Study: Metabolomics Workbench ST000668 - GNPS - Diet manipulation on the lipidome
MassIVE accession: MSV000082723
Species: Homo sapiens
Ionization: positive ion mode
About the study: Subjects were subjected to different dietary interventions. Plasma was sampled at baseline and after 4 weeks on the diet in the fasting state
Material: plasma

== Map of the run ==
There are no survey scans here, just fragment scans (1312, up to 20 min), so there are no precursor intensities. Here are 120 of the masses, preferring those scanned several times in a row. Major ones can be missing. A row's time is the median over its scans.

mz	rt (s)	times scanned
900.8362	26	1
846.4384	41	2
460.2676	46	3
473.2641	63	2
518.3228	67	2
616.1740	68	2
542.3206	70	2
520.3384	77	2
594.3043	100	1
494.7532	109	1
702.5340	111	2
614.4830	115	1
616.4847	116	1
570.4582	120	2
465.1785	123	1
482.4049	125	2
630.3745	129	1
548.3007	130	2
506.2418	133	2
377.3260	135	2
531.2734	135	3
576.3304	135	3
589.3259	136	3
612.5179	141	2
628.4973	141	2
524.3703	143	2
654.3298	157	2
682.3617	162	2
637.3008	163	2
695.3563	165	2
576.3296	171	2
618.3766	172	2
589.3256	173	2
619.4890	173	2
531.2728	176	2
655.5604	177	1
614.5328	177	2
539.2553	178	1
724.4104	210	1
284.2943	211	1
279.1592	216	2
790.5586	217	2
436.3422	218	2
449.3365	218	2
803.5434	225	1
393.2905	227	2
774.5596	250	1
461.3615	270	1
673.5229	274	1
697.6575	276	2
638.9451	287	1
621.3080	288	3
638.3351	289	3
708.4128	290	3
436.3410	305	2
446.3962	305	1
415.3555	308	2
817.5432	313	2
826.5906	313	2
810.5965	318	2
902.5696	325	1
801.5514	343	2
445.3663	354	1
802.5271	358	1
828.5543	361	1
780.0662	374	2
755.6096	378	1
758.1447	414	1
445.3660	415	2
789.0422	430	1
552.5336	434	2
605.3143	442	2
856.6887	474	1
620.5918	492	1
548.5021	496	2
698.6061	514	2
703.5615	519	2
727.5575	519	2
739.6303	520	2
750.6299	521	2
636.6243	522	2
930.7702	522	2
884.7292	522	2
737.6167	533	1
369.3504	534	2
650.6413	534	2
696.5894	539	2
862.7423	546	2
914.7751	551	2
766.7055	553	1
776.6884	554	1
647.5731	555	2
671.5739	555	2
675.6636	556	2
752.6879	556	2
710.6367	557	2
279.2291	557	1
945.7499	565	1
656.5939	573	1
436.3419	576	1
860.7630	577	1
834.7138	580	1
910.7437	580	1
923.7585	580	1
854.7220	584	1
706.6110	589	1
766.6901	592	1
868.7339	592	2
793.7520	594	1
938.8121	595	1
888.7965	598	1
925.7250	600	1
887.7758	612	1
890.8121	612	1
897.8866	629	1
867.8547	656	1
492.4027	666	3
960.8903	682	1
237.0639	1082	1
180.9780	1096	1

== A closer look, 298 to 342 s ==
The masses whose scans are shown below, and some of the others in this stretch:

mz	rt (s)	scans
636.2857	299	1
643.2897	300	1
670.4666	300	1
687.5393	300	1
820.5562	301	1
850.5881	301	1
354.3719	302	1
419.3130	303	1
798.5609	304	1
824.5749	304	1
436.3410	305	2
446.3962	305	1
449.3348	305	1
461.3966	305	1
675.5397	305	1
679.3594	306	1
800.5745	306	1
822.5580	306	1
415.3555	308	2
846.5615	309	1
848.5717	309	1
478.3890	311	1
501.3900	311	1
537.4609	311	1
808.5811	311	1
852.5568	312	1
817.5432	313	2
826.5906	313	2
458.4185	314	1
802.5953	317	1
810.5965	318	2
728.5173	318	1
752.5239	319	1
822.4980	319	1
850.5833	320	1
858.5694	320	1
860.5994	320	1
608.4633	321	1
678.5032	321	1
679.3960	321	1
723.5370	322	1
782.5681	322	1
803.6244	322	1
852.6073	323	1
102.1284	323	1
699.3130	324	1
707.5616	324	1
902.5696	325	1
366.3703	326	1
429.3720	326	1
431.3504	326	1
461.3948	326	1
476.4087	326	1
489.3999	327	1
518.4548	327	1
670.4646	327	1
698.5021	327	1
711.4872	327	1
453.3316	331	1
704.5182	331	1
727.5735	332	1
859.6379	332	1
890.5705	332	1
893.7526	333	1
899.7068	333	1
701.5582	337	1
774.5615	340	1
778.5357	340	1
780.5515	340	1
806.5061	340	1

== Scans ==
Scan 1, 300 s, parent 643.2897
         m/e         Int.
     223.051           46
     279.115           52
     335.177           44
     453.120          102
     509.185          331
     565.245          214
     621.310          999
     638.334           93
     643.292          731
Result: Likely formula C33H50O7P2 ([M+Na]+, ion C33H50NaO7P2+).

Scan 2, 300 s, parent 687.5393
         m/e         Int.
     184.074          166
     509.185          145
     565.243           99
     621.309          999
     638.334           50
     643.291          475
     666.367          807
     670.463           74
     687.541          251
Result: Best ion formula, uncertain: C38H76N2O6P+. Much of the strong signal is not assigned to this ion.

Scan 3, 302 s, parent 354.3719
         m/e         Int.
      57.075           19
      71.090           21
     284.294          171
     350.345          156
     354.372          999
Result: Best ion formula, uncertain: C23H48NO+.

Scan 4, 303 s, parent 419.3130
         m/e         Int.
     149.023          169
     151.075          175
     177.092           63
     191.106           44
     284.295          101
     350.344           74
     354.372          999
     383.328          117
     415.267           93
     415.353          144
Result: Composition C26H43O4+; not identified further. This scan alone may not settle the call. Much of the strong signal is not assigned to this ion.

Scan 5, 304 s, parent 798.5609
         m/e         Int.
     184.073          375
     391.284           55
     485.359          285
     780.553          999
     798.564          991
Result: A weak lead: PC 36:4;O, C44H80NO9P, [M+H]+.
Annotated peaks:
798.564 = C44H81NO9P+ precursor
780.553 = C44H79NO8P+ loss of H2O
485.359 = C24H54O7P+
391.284 = C24H39O4+
184.073 = C5H15NO4P+

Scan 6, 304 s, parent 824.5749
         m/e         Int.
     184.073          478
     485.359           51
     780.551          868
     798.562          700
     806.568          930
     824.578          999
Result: Likely formula C46H82NO9P ([M+H]+, ion C46H83NO9P+). Class: Glycerophospholipids.
Annotated peaks:
824.578 = C46H83NO9P+ precursor
806.568 = C46H81NO8P+ loss of H2O
798.562 = C44H81NO9P+ loss of C2H2
780.551 = C44H79NO8P+ loss of C2H4O
485.359 = C24H54O7P+
184.073 = C5H15NO4P+

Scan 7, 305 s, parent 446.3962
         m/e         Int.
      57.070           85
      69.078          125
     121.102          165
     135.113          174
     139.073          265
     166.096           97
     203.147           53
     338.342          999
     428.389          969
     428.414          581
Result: Best ion formula, uncertain: C29H52NO2+.
Annotated peaks:
428.389 = C29H50NO+ loss of H2O
338.342 = C22H44NO+ loss of C7H8O
121.102 = C9H13+
57.070 = C4H9+

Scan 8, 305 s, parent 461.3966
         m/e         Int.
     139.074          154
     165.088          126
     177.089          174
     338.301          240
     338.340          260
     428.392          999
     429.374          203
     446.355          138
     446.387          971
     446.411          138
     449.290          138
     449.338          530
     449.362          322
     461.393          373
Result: Best ion formula, uncertain: C30H53O3+. This scan alone may not settle the call. Much of the strong signal is not assigned to this ion.

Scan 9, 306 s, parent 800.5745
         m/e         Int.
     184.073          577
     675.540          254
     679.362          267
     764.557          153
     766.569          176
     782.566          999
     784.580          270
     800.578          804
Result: Precursor loses H2O to 782.566, 2 H2O to 764.557. Formula: undetermined. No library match.

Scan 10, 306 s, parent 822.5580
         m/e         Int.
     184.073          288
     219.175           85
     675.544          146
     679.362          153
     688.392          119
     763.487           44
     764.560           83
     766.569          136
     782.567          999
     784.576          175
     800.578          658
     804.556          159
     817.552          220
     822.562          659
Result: Likely the lipid PC 38:6;O (C46H80NO9P, [M+H]+). This scan alone may not settle the call.
Annotated peaks:
822.562 = C46H81NO9P+ precursor
804.556 = C46H79NO8P+ loss of H2O
764.560 = C44H79NO7P+ loss of C2H2O2
763.487 = C43H72O9P+ loss of C3H9N
219.175 = C15H23O+
184.073 = C5H15NO4P+

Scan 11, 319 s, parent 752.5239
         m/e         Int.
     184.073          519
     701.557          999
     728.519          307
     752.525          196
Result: Best ion formula, uncertain: C42H75NO8P+. This scan alone may not settle the call.

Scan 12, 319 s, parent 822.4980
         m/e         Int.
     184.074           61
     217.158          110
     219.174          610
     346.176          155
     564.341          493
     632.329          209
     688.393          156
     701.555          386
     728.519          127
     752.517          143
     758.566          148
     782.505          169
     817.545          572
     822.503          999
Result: Best ion formula, uncertain: C48H69N3NaO7+. Class: Benzene and substituted derivatives. This ion alone may not settle the call.
Annotated peaks:
822.503 = C48H69N3NaO7+ precursor
752.517 = C48H68N2O5+•
219.174 = C15H23O+
217.158 = C15H21O+

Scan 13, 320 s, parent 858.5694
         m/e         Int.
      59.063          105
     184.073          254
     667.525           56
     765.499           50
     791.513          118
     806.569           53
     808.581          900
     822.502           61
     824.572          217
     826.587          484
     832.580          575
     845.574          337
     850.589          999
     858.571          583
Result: Best ion formula, uncertain: C50H76N5O7+. This ion alone may not settle the call.

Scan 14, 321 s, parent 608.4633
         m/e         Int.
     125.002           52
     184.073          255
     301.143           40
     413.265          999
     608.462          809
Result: Best ion formula, uncertain: C32H67NO7P+. Class: Glycerophospholipids.
Annotated peaks:
608.462 = C32H67NO7P+ precursor
413.265 = C19H42O7P+ loss of C13H25N
184.073 = C5H15NO4P+

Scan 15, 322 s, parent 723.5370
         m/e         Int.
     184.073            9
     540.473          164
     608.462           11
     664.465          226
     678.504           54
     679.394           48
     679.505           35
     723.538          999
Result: Likely formula C39H77N2O6P ([M+Na]+, ion C39H77N2NaO6P+).
Annotated peaks:
723.538 = C39H77N2NaO6P+ precursor
679.505 = C38H73NaO6P+ loss of CH4N2
664.465 = C36H68NNaO6P+ loss of C3H9N

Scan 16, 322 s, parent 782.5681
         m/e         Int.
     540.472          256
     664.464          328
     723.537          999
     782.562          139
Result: Likely the lipid PC 36:4 (C44H80NO8P, [M+H]+).
Annotated peaks:
782.562 = C44H81NO8P+ precursor
723.537 = C42H76O7P+ loss of C2H5NO
664.464 = C42H65O4P+•

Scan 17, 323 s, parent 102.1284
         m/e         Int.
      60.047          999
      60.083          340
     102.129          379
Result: Best ion formula, uncertain: C6H16N+. Much of the strong signal is not assigned to this ion.

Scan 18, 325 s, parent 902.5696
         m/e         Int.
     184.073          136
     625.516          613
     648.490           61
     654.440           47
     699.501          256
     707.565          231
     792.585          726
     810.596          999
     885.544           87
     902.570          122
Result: Best ion formula, uncertain: C47H85NO13P+. This scan alone may not settle the call.

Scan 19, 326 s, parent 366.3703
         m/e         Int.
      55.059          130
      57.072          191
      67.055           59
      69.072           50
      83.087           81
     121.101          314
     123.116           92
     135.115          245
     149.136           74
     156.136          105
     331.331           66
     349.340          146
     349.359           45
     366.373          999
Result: Composition C24H48NO+; not identified further. This scan alone may not settle the call.

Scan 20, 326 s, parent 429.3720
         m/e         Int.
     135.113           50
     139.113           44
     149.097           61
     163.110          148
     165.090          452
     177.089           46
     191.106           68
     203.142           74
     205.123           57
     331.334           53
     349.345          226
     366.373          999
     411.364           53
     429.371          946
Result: Composition C29H49O2+; not identified further. This scan alone may not settle the call.

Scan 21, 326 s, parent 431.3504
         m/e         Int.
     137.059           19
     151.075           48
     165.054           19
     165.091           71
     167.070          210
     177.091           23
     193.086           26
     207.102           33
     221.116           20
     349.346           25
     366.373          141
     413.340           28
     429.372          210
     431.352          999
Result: Best ion formula, uncertain: C28H47O3+.
Annotated peaks:
431.352 = C28H47O3+ precursor
413.340 = C28H45O2+ loss of H2O
349.346 = C24H45O+ loss of C4H2O2
221.116 = C13H17O3+
207.102 = C12H15O3+
193.086 = C11H13O3+
177.091 = C11H13O2+
167.070 = C9H11O3+
165.091 = C10H13O2+
165.054 = C9H9O3+
151.075 = C9H11O2+
137.059 = C8H9O2+

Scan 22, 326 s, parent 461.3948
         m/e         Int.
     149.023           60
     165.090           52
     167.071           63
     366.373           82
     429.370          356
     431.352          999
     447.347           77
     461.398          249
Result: Likely formula C30H52O3 ([M+H]+, ion C30H53O3+). This scan alone may not settle the call.
Annotated peaks:
461.398 = C30H53O3+ precursor
431.352 = C28H47O3+ loss of C2H6
429.370 = C29H49O2+ loss of CH4O
167.071 = C9H11O3+
165.090 = C10H13O2+
Possible structures for C30H52O3 [M+H]+ (probability):
COCc1c(C)c2c(c(C)c1O)CCC(C)(CCCC(C)CCCC(C)CCCC(C)C)O2 (0.06)
COC(C)(CCCC(C)CCCC(C)CCCC(C)C)CCC1=C(C)C(=O)C(C)=C(C)C1=O (0.05)
COCc1c(C)c(C)c(O)c2c1OC(C)(CCCC(C)CCCC(C)CCCC(C)C)CC2 (0.04)
COC1Cc2c(C)c(O)c(C)c(C)c2OC1(C)CCCC(C)CCCC(C)CCCC(C)C (0.04)
none of these (0.81)

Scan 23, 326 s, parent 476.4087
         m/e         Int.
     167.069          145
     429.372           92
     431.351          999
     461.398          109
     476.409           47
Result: Precursor loses C2H7N to 431.351. Formula candidates: C30H54NO3+ 0.79. Top candidate: [M+H]+ of C30H53NO3. Assuming C30H54NO3+: fragment formulas: 431.351 C28H47O3+, 429.372 C29H49O2+. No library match.

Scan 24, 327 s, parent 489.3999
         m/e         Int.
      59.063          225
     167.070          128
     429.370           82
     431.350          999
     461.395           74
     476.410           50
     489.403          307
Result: Formula candidates: C25H53N4O5+ 0.29. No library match.

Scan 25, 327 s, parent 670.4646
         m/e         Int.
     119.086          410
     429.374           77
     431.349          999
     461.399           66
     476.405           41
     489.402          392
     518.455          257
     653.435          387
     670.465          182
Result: Best ion formula, uncertain: C40H64NO7+. This scan alone may not settle the call.
Annotated peaks:
670.465 = C40H64NO7+ precursor
518.455 = C33H60NO3+ loss of C7H4O4
461.399 = C30H53O3+
431.349 = C28H47O3+
429.374 = C29H49O2+
119.086 = C9H11+

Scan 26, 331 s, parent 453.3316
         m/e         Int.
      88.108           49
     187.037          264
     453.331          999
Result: Best ion formula, uncertain: C28H46NaO3+. This ion alone may not settle the call.
Annotated peaks:
453.331 = C28H46NaO3+ precursor
187.037 = C9H8NaO3+

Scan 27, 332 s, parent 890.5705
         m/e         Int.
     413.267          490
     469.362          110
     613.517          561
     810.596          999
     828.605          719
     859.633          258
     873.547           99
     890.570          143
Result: Best ion formula, uncertain: C46H85NO13P+.

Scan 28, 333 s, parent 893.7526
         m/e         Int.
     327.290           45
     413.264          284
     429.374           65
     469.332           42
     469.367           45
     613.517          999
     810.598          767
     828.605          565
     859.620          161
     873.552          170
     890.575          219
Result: Best ion formula, uncertain: C58H101O6+. This ion alone may not settle the call. Much of the strong signal is not assigned to this ion.

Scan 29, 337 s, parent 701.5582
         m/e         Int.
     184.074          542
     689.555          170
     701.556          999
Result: Likely formula C39H77N2O6P ([M+H]+, ion C39H78N2O6P+). Class: Sphingolipids.
Annotated peaks:
701.556 = C39H78N2O6P+ precursor
184.074 = C5H15NO4P+

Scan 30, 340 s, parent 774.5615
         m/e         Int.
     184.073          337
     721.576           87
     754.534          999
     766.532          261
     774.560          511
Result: Best ion formula, uncertain: C42H81NO9P+.

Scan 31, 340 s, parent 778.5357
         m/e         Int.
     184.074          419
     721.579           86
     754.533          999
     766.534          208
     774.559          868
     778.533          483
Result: Best ion formula, uncertain: C44H77NO8P+. This scan alone may not settle the call.

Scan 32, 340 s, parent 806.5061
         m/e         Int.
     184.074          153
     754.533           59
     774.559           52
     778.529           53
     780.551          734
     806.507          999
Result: Best ion formula, uncertain: C48H69N3NaO6+. This ion alone may not settle the call.

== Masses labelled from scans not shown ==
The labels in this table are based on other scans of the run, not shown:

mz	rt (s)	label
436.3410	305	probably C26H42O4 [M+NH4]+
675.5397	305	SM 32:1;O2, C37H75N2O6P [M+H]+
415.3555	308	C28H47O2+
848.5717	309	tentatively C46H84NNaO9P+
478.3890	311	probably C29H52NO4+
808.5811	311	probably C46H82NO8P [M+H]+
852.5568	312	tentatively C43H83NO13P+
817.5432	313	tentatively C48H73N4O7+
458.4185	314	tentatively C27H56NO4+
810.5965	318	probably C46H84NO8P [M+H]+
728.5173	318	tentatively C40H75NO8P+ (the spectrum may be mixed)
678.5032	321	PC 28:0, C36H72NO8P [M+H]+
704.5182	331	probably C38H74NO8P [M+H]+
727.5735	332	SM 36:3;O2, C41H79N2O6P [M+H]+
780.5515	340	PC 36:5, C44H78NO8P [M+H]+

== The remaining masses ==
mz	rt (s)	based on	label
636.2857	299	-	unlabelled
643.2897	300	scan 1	probably C33H50O7P2 [M+Na]+
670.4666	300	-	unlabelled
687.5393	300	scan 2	tentatively C38H76N2O6P+ (the spectrum may be mixed)
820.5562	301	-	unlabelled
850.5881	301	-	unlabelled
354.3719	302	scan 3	tentatively C23H48NO+
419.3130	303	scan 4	probably C26H43O4+ (the spectrum may be mixed)
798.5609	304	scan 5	tentatively PC 36:4;O, C44H80NO9P [M+H]+
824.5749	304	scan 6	probably C46H82NO9P [M+H]+
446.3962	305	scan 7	tentatively C29H52NO2+
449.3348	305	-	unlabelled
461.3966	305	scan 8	tentatively C30H53O3+ (the spectrum may be mixed)
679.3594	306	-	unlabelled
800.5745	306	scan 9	unlabelled
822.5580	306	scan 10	likely PC 38:6;O, C46H80NO9P [M+H]+
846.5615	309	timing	probably [M+Na]+ of the molecule that gives 824.5749 (C46H82NO9P)
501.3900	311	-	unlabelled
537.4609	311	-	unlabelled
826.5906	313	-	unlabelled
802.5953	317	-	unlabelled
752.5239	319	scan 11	tentatively C42H75NO8P+
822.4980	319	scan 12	tentatively C48H69N3NaO7+
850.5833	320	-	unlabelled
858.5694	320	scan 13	tentatively C50H76N5O7+
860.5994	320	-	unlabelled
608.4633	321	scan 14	tentatively C32H67NO7P+
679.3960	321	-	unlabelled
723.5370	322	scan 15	probably C39H77N2O6P [M+Na]+
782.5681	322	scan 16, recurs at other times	likely PC 36:4, C44H80NO8P [M+H]+ (perhaps background, or a peak's tail)
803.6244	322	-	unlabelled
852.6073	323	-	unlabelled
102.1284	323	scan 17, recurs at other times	tentatively C6H16N+ (the spectrum may be mixed) (perhaps background, or a peak's tail)
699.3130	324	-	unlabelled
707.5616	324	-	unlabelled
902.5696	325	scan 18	tentatively C47H85NO13P+
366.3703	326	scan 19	probably C24H48NO+
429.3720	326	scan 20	probably C29H49O2+
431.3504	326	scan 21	tentatively C28H47O3+
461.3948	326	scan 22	probably C30H52O3 [M+H]+
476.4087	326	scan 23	unlabelled
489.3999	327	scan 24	unlabelled
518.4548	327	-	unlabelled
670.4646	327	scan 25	tentatively C40H64NO7+
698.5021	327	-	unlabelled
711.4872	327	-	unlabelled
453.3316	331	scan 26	tentatively C28H46NaO3+
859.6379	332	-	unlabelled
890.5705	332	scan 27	tentatively C46H85NO13P+
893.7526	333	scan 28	tentatively C58H101O6+ (the spectrum may be mixed)
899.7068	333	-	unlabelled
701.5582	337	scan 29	probably C39H77N2O6P [M+H]+
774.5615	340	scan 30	tentatively C42H81NO9P+
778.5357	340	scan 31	tentatively C44H77NO8P+
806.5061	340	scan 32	tentatively C48H69N3NaO6+

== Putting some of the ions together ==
- At 304 s, 2 masses probably come from one molecule, C46H82NO9P: 824.5749 [M+H]+ and 846.5615 [M+Na]+.